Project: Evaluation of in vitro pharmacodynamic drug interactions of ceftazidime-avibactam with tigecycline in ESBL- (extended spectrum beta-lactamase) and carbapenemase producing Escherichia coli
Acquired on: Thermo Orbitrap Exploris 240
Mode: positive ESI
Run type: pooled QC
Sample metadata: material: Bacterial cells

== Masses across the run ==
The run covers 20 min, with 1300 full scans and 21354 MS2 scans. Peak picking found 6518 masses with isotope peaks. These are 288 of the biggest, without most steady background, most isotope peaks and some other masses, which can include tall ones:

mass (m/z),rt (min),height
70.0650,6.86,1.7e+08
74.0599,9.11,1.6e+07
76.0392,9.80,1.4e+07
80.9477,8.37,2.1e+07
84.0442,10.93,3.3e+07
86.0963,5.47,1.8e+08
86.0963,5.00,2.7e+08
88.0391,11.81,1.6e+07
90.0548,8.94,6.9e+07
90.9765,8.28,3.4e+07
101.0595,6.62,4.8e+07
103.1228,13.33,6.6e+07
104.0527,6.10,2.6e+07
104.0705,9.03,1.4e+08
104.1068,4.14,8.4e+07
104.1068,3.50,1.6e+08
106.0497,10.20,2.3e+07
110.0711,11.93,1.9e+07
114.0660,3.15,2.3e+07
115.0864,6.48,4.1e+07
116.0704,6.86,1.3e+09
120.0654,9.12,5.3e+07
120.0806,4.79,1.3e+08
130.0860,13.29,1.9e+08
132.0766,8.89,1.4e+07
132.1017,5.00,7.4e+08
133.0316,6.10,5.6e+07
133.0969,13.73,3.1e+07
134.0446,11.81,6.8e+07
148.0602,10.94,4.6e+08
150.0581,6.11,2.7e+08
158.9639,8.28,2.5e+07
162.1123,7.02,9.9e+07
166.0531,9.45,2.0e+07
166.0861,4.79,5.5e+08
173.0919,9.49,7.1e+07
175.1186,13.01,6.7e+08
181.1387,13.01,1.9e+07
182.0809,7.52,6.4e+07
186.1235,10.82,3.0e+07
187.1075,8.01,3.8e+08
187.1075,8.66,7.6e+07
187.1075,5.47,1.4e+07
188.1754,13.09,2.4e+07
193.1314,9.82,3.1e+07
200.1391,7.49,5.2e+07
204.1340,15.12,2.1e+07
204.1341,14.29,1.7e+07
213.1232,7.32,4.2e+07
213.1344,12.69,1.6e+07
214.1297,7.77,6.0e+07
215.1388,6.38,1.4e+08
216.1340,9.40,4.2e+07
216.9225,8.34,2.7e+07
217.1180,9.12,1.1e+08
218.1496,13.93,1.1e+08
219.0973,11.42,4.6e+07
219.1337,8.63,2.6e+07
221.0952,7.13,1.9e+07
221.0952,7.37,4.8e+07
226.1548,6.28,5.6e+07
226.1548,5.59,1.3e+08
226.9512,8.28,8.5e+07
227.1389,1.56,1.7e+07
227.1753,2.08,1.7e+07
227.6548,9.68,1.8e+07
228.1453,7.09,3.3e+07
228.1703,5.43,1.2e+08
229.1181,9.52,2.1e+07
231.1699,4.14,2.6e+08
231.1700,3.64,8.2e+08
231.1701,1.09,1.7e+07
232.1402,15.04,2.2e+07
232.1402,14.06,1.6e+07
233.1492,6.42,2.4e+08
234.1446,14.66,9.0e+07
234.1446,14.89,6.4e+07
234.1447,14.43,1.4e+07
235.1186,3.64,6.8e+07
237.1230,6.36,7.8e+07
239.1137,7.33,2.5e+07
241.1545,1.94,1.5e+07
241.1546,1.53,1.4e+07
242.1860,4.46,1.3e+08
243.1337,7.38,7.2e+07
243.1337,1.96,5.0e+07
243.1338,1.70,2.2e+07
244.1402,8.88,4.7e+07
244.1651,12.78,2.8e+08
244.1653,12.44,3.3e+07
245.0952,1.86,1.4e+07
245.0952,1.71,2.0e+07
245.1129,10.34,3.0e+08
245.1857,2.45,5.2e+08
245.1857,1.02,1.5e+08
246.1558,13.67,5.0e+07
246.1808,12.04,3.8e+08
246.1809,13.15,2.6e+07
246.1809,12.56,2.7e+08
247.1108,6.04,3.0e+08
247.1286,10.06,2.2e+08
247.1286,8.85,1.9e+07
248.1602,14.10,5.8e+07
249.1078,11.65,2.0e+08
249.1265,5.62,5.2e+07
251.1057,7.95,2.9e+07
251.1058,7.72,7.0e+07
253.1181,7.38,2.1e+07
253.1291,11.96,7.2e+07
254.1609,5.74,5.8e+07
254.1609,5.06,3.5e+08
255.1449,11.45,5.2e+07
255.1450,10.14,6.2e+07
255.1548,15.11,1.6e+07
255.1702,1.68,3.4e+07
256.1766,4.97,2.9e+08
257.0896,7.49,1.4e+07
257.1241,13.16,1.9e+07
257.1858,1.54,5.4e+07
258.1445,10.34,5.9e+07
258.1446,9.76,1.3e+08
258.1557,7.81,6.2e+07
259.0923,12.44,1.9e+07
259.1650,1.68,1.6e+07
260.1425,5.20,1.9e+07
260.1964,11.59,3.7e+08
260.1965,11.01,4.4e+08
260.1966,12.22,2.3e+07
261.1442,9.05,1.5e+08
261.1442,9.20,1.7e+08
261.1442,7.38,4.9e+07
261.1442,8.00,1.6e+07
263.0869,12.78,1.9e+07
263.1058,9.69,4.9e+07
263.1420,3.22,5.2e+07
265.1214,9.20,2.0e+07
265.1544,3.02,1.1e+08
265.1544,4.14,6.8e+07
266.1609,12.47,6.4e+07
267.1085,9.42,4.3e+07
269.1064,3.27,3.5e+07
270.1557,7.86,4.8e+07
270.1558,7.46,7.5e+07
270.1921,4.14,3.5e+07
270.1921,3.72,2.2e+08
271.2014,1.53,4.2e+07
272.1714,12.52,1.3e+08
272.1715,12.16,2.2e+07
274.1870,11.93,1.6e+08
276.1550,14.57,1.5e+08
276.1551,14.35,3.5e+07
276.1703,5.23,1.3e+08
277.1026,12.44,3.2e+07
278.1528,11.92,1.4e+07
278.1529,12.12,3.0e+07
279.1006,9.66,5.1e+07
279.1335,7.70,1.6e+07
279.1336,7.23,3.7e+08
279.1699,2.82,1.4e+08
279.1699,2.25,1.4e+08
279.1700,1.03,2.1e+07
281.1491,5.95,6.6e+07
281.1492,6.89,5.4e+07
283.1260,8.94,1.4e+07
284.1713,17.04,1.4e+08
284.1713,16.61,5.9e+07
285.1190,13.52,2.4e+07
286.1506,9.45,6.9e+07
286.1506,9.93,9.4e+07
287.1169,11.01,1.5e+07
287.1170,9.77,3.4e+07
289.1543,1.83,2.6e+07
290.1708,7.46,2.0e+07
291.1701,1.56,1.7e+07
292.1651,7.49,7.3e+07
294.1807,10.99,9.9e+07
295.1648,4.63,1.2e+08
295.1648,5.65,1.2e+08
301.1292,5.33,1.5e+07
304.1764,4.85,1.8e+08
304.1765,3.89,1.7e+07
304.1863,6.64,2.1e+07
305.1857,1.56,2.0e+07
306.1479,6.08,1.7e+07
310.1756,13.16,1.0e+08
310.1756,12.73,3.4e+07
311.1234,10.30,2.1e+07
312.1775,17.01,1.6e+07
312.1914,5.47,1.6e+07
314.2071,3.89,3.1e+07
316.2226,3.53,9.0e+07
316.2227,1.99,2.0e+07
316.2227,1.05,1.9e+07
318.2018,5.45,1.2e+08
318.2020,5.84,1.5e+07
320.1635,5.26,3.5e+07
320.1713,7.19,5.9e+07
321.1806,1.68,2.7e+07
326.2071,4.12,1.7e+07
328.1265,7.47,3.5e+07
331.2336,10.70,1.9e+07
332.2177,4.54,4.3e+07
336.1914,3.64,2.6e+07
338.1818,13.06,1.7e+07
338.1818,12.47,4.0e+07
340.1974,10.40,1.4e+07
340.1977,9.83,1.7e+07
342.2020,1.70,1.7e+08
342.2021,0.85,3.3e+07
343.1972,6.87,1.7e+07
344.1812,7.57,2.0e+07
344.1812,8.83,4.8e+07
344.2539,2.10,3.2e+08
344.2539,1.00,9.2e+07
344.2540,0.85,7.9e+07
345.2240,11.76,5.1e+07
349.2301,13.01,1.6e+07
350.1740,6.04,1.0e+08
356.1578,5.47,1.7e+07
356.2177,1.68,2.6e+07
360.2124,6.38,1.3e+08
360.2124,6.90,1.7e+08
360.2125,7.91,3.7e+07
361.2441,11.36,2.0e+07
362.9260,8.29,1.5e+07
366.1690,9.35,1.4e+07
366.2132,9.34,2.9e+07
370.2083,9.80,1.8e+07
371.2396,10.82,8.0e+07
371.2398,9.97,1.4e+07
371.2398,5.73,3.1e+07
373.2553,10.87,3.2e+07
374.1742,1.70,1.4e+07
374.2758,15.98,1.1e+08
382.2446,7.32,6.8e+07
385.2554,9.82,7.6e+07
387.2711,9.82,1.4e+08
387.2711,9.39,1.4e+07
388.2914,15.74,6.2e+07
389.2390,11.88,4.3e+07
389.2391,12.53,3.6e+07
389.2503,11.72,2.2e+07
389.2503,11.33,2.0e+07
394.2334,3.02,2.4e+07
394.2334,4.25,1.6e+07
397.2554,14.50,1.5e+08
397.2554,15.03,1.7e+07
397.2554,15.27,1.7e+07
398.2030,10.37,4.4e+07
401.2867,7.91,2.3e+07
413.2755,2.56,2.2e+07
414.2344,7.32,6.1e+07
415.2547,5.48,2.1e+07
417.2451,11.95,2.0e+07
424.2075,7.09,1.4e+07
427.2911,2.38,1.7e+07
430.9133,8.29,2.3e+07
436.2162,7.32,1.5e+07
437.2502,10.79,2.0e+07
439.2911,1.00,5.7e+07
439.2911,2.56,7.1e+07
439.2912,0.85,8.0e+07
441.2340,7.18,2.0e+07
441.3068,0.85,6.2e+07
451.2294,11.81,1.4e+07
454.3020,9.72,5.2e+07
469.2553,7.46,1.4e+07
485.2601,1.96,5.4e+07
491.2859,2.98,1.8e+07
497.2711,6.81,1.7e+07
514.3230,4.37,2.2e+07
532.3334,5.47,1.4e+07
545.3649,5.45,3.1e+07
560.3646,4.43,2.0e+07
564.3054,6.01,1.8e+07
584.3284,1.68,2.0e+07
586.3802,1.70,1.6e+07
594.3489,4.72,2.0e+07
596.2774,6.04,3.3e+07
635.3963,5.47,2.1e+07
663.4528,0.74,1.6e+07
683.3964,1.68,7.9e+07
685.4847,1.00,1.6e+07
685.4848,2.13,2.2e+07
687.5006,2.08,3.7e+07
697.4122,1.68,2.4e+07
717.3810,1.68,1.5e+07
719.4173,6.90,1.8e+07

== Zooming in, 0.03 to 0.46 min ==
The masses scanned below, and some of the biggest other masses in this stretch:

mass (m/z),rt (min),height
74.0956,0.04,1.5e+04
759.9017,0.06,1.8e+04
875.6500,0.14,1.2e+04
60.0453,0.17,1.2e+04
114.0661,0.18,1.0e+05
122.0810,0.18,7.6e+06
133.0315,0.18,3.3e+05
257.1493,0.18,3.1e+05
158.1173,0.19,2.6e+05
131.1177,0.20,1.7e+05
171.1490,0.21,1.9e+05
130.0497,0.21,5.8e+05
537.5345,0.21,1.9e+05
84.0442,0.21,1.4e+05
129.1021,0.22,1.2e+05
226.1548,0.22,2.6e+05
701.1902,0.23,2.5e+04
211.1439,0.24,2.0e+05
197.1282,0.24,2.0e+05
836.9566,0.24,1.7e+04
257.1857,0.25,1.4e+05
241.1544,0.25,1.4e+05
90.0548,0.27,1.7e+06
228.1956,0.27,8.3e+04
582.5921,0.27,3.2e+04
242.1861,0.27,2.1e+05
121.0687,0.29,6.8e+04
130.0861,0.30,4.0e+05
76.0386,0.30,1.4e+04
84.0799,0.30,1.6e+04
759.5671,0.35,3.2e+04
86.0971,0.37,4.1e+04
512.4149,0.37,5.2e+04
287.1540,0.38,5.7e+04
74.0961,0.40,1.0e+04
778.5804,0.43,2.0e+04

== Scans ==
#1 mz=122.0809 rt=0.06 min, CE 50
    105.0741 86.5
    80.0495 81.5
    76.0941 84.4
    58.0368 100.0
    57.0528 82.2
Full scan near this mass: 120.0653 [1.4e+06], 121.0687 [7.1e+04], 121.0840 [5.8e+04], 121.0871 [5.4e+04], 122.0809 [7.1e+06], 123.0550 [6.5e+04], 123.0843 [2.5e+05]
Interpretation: Best ion formula, uncertain: C4H12NO3+. Some main peaks are unassigned, so the spectrum may be mixed.

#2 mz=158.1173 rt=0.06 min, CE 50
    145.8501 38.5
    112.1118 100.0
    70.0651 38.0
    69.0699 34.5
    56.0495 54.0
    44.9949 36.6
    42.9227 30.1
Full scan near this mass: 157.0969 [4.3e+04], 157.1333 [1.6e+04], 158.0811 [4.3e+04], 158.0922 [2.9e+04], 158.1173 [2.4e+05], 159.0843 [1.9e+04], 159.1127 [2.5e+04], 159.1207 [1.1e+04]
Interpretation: Likely formula C8H15NO2 ([M+H]+, ion C8H16NO2+). Class: Carboxylic acids and derivatives.
Ranked candidates for C8H15NO2 [M+H]+: 2-(ethenylamino)-4-methylpentanoic acid, C=CNC(CC(C)C)C(=O)O, p=0.14; 2-methyl-4-(2-methylpropyl)-1,3-oxazolidin-5-one, CC(C)CC1NC(C)OC1=O, p=0.09; 2-(pentylideneamino)propanoic acid, CCCCC=NC(C)C(=O)O, p=0.06; C=CNC(C(=O)O)C(C)CC (in silico), p=0.05; something else, p=0.66
Peaks: 56.0495: C3H6N+; 69.0699: C5H9+; 70.0651: C4H8N+; 112.1118: C7H14N+

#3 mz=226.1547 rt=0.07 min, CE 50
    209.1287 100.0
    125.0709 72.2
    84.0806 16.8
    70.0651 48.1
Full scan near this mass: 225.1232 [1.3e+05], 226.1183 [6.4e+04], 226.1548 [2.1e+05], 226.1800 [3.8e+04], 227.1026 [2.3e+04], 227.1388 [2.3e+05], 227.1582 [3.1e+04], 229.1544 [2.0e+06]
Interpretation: Likely formula C11H19N3O2 ([M+H]+, ion C11H20N3O2+). Class: Carboxylic acids and derivatives.
Peaks: 70.0651: C4H8N+; 84.0806: C5H10N+; 125.0709: C6H9N2O+; 209.1287: C11H17N2O2+

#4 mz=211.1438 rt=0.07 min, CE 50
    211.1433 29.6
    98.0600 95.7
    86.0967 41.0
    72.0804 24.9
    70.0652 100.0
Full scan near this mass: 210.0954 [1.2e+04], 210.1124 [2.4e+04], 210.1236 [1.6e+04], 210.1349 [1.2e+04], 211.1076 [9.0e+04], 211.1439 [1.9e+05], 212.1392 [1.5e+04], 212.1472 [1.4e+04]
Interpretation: Likely formula C11H18N2O2 ([M+H]+, ion C11H19N2O2+). Class: Carboxylic acids and derivatives.
Ranked candidates for C11H18N2O2 [M+H]+: Cyclo(proline-leucine), CC(C)CC1NC(=O)C2CCCN2C1=O, p=0.34; something else, p=0.66
Peaks: 70.0652: C4H8N+; 72.0804: C4H10N+; 86.0967: C5H12N+; 98.0600: C5H8NO+; 211.1433: C11H19N2O2+ (precursor)

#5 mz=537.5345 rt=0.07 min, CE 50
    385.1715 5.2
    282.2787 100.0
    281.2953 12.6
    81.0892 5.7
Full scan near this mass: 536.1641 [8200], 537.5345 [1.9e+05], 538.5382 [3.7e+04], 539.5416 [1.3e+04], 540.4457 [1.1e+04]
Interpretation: [M+H]+ of C34H68N2O2; a weak lead is N-[2-(hexadecanoylamino)ethyl]hexadecanamide, CCCCCCCCCCCCCCCC(=O)NCCNC(=O)CCCCCCCCCCCCCCC or something close to it. Class: Fatty Acyls.
Peaks: 281.2953: C18H37N2+; 282.2787: C18H36NO+

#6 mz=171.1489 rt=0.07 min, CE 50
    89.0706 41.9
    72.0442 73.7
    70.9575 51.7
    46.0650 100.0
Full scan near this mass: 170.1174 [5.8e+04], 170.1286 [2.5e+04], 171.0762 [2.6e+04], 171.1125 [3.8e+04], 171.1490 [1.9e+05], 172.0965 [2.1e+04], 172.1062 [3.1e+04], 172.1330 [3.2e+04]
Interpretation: Likely formula C9H18N2O ([M+H]+, ion C9H19N2O+). Class: Organic carbonic acids and derivatives.
Ranked candidates for C9H18N2O [M+H]+: 3-Cyclohexyl-1,1-dimethylurea, CN(C)C(=O)NC1CCCCC1, p=0.15; something else, p=0.85
Peaks: 46.0650: C2H8N+; 72.0442: C3H6NO+; 89.0706: C3H9N2O+

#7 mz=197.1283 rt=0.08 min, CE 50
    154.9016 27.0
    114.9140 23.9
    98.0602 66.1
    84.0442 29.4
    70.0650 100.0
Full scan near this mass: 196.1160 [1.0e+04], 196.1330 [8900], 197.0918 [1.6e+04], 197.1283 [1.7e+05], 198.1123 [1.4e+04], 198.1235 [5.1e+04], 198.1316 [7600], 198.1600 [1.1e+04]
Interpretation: Likely formula C10H16N2O2 ([M+H]+, ion C10H17N2O2+).
Peaks: 70.0650: C4H8N+; 84.0442: C4H6NO+; 98.0602: C5H8NO+

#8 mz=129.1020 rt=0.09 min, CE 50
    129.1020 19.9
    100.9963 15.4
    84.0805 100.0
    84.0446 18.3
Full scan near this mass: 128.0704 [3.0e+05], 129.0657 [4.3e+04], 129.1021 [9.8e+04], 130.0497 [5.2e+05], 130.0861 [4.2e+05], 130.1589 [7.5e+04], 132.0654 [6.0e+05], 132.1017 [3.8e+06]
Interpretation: Likely formula C6H12N2O ([M+H]+, ion C6H13N2O+). Class: Carboxylic acids and derivatives.
Ranked candidates for C6H12N2O [M+H]+: NC1CCCCNC1=O, p=0.18; something else, p=0.82
Peaks: 84.0446: C4H6NO+; 84.0805: C5H10N+; 129.1020: C6H13N2O+ (precursor)

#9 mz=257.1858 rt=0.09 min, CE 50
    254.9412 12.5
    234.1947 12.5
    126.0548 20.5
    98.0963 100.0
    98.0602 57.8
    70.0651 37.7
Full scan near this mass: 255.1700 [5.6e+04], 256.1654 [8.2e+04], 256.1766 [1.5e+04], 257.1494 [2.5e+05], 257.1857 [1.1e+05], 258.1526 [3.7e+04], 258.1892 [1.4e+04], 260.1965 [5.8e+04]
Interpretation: Best ion formula, uncertain: C13H25N2O3+. The spectrum may be mixed.
Peaks: 70.0651: C4H8N+; 98.0602: C5H8NO+; 98.0963: C6H12N+; 126.0548: C6H8NO2+

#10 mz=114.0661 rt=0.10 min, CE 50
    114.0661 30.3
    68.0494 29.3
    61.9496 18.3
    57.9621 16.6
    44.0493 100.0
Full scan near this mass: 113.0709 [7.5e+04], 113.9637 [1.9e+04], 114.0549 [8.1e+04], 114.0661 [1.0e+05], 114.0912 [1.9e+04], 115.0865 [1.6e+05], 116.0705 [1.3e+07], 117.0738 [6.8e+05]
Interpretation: Likely formula C4H7N3O ([M+H]+, ion C4H8N3O+). The spectrum may be mixed.
Ranked candidates for C4H7N3O [M+H]+: Creatinine, CN1CC(=O)NC1=N, p=0.34; something else, p=0.66
Peaks: 44.0493: C2H6N+; 114.0661: C4H8N3O+ (precursor)

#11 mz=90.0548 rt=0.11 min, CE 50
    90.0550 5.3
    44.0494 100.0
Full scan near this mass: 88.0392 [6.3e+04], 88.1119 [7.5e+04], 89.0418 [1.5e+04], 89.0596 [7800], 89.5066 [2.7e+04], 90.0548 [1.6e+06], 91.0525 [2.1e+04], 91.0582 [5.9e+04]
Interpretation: Likely formula C3H7NO2 ([M+H]+, ion C3H8NO2+).
Ranked candidates for C3H7NO2 [M+H]+: Alanine, CC(N)C(=O)O, p=0.34; Sarcosine, CNCC(=O)O, p=0.04; beta-Alanine, NCCC(=O)O, p=0.03; something else, p=0.59
Peaks: 44.0494: C2H6N+; 90.0550: C3H8NO2+ (precursor)

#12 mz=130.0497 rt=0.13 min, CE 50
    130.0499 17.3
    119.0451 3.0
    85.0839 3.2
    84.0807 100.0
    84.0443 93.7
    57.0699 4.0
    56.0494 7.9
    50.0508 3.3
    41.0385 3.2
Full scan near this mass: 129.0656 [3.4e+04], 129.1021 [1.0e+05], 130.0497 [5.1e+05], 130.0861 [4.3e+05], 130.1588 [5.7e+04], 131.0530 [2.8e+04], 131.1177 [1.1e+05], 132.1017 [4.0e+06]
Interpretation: The ion is C5H8NO3+.

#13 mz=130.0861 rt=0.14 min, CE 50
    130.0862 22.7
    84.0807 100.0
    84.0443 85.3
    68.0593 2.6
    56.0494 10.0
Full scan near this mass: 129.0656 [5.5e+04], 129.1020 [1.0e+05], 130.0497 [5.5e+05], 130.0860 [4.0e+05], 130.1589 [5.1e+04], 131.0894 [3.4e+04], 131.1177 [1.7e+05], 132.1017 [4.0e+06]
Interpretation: Tentatively Pipecolic acid, O=C(O)C1CCCCN1 (C6H11NO2, [M+H]+). Class: Carboxylic acids and derivatives. The spectrum may be mixed.
Ranked candidates for C6H11NO2 [M+H]+: Pipecolic acid, O=C(O)C1CCCCN1, p=0.70; something else, p=0.30
Peaks: 56.0494: C3H6N+; 84.0443: C4H6NO+; 84.0807: C5H10N+; 130.0862: C6H12NO2+ (precursor)

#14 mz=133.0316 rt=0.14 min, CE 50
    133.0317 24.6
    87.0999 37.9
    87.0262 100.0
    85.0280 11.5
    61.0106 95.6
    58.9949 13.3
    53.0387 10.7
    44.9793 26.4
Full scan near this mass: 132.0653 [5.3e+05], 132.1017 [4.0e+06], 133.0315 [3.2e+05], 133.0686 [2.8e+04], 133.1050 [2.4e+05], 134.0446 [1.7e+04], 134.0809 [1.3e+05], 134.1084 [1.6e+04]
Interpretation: Likely formula C5H8O2S ([M+H]+, ion C5H9O2S+).
Ranked candidates for C5H8O2S [M+H]+: 3-methylsulfanyloxolan-2-one, CSC1CCOC1=O, p=0.19; something else, p=0.81
Peaks: 44.9793: CHS+; 53.0387: C4H5+; 58.9949: C2H3S+; 61.0106: C2H5S+; 85.0280: C4H5O2+; 87.0262: C4H7S+; 133.0317: C5H9O2S+ (precursor)

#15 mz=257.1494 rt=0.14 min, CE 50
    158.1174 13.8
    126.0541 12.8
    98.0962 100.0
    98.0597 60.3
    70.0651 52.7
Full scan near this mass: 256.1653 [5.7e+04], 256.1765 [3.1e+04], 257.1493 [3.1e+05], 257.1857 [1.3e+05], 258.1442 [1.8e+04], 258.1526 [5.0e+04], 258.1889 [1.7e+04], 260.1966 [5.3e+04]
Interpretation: Likely formula C12H20N2O4 ([M+H]+, ion C12H21N2O4+). Class: Carboxylic acids and derivatives.
Ranked candidates for C12H20N2O4 [M+H]+: CCC(C)C(NC(=O)CN1CCCC1=O)C(=O)O, p=0.10; CC(C)CC(NC(=O)C1CCCN1C=O)C(=O)O (in silico), p=0.06; CCC(C)C(NC(=O)C1CCCN1C=O)C(=O)O (in silico), p=0.05; CC(C)CC(NC(=O)CN1CCCC1=O)C(=O)O, p=0.03; something else, p=0.76
Peaks: 70.0651: C4H8N+; 98.0597: C5H8NO+; 98.0962: C6H12N+; 126.0541: C6H8NO2+; 158.1174: C8H16NO2+

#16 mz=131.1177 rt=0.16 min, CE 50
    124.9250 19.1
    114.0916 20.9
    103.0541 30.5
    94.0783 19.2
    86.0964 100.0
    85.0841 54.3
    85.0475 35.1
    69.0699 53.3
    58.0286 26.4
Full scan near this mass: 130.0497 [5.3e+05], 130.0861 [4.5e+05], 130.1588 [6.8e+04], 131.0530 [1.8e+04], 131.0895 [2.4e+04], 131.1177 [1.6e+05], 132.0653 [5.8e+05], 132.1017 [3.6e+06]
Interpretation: Likely formula C6H14N2O ([M+H]+, ion C6H15N2O+). This scan alone may not settle the call.
Ranked candidates for C6H14N2O [M+H]+: isoleucinamide, CCC(C)C(N)C(N)=O, p=0.34; CC(C)CC(N)C(N)=O, p=0.09; something else, p=0.57
Peaks: 58.0286: C2H4NO+; 69.0699: C5H9+; 86.0964: C5H12N+; 114.0916: C6H12NO+

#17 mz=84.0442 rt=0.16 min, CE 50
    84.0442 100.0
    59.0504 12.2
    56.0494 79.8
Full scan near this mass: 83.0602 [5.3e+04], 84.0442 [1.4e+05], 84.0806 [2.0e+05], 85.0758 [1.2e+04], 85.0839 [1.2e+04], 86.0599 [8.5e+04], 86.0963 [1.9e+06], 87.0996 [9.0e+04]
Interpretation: The ion is C4H6NO+. This scan alone may not settle the call. The spectrum may be mixed.
Peaks: 56.0494: C3H6N+; 84.0442: C4H6NO+ (precursor)

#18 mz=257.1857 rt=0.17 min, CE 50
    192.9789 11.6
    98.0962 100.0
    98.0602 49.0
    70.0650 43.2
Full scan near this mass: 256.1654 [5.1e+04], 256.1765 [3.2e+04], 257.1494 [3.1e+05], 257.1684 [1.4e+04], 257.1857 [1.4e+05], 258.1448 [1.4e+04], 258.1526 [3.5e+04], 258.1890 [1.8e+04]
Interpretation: Best ion formula, uncertain: C13H25N2O3+. The spectrum may be mixed.
Peaks: 70.0650: C4H8N+; 98.0602: C5H8NO+; 98.0962: C6H12N+

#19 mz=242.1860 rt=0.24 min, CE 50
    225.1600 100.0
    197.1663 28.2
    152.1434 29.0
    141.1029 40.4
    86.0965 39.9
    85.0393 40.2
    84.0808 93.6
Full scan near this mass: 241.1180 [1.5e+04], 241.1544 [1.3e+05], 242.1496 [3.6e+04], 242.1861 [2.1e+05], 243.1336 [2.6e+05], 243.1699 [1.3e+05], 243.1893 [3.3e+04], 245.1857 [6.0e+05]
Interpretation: Likely formula C12H23N3O2 ([M+H]+, ion C12H24N3O2+).
Ranked candidates for C12H23N3O2 [M+H]+: 3-(4-aminobutyl)-6-(2-methylpropyl)piperazine-2,5-dione, CC(C)CC1NC(=O)C(CCCCN)NC1=O, p=0.34; 3-(4-aminobutyl)-6-[(2S)-butan-2-yl]piperazine-2,5-dione, CCC(C)C1NC(=O)C(CCCCN)NC1=O (in silico), p=0.12; something else, p=0.54
Peaks: 84.0808: C5H10N+; 85.0393: C3H5N2O+; 86.0965: C5H12N+; 141.1029: C7H13N2O+; 152.1434: C10H18N+; 225.1600: C12H21N2O2+

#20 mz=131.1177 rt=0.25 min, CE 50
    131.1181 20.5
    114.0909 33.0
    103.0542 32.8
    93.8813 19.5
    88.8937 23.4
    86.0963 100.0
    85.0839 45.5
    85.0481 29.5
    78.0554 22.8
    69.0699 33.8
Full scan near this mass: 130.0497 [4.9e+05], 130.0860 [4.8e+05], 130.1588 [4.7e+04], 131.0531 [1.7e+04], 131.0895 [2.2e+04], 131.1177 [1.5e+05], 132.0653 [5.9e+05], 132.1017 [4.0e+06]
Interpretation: The ion is C6H15N2O+. This scan alone may not settle the call.

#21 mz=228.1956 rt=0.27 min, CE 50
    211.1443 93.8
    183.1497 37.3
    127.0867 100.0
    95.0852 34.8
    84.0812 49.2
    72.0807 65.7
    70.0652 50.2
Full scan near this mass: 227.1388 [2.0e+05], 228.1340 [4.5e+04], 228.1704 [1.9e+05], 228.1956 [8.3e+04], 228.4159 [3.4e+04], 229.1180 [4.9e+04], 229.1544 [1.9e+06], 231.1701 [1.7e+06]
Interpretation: Likely formula C13H25NO2 ([M+H]+, ion C13H26NO2+). The spectrum may be mixed.

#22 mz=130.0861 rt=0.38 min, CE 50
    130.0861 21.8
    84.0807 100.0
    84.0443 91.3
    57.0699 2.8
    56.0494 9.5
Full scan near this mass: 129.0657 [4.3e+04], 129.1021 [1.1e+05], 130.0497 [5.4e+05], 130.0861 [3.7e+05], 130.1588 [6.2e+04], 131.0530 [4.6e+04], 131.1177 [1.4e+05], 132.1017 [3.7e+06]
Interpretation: Tentatively Pipecolic acid, O=C(O)C1CCCCN1 (C6H11NO2, [M+H]+). Class: Carboxylic acids and derivatives. The spectrum may be mixed.
Ranked candidates for C6H11NO2 [M+H]+: Pipecolic acid, O=C(O)C1CCCCN1, p=0.70; something else, p=0.30
Peaks: 56.0494: C3H6N+; 84.0443: C4H6NO+; 84.0807: C5H10N+; 130.0861: C6H12NO2+ (precursor)

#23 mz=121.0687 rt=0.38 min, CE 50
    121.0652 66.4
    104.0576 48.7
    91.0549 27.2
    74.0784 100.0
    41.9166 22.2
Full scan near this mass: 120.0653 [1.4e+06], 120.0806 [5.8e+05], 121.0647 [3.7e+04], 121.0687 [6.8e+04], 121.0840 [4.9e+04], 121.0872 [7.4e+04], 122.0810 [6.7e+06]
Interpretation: The ion is C4H10NO3+. The selected precursor is its M+1 isotope peak. The spectrum may be mixed.

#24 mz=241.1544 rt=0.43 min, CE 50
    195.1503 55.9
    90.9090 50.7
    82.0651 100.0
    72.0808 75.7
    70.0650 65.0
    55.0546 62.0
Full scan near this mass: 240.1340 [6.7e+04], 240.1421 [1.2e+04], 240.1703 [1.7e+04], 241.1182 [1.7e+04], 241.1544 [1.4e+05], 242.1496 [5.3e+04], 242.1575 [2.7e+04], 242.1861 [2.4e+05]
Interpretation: The ion is C12H21N2O3+.
Peaks: 55.0546: C4H7+; 70.0650: C4H8N+; 72.0808: C4H10N+; 82.0651: C5H8N+

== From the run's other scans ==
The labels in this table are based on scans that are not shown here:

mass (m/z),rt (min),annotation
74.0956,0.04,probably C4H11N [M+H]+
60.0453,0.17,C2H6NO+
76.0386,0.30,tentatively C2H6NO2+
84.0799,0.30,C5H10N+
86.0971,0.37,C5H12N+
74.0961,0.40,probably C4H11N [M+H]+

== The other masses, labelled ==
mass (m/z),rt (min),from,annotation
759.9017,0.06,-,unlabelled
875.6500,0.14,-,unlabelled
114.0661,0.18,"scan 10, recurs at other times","probably C4H7N3O [M+H]+ (the spectrum may be mixed) (perhaps background, or a peak's tail)"
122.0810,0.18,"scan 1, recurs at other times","tentatively C4H12NO3+ (the spectrum may be mixed) (perhaps background, or a peak's tail)"
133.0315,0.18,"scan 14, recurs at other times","probably C5H8O2S [M+H]+ (perhaps background, or a peak's tail)"
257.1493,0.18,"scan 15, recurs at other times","probably C12H20N2O4 [M+H]+ (perhaps background, or a peak's tail)"
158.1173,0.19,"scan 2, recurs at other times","probably C8H15NO2 [M+H]+ (perhaps background, or a peak's tail)"
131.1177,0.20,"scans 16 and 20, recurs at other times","probably C6H14N2O [M+H]+ (perhaps background, or a peak's tail)"
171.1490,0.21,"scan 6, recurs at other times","probably C9H18N2O [M+H]+ (perhaps background, or a peak's tail)"
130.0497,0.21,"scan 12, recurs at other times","probably C5H8NO3+ (perhaps background, or a peak's tail)"
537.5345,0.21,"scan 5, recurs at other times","tentatively N-[2-(hexadecanoylamino)ethyl]hexadecanamide or an isomer, C34H68N2O2 [M+H]+, usually a lab contaminant (perhaps background, or a peak's tail)"
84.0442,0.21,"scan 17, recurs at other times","probably C4H6NO+ (the spectrum may be mixed) (perhaps background, or a peak's tail)"
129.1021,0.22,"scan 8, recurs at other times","probably C6H12N2O [M+H]+ (perhaps background, or a peak's tail)"
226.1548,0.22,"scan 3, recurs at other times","probably C11H19N3O2 [M+H]+ (perhaps background, or a peak's tail)"
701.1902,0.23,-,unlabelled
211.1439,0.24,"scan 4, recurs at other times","probably C11H18N2O2 [M+H]+ (perhaps background, or a peak's tail)"
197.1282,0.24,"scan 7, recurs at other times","probably C10H16N2O2 [M+H]+ (perhaps background, or a peak's tail)"
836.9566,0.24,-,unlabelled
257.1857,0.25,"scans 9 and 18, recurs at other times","tentatively C13H25N2O3+ (the spectrum may be mixed) (perhaps background, or a peak's tail)"
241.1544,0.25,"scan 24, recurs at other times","C12H21N2O3+ (perhaps background, or a peak's tail)"
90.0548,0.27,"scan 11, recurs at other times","probably C3H7NO2 [M+H]+ (perhaps background, or a peak's tail)"
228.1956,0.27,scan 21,probably C13H25NO2 [M+H]+ (the spectrum may be mixed)
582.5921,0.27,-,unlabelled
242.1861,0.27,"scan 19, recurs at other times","probably C12H23N3O2 [M+H]+ (perhaps background, or a peak's tail)"
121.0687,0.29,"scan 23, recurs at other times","perhaps an isotope peak of C4H10NO3+ (perhaps background, or a peak's tail)"
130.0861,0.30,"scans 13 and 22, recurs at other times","tentatively Pipecolic acid, C6H11NO2 [M+H]+ (the spectrum may be mixed) (perhaps background, or a peak's tail)"
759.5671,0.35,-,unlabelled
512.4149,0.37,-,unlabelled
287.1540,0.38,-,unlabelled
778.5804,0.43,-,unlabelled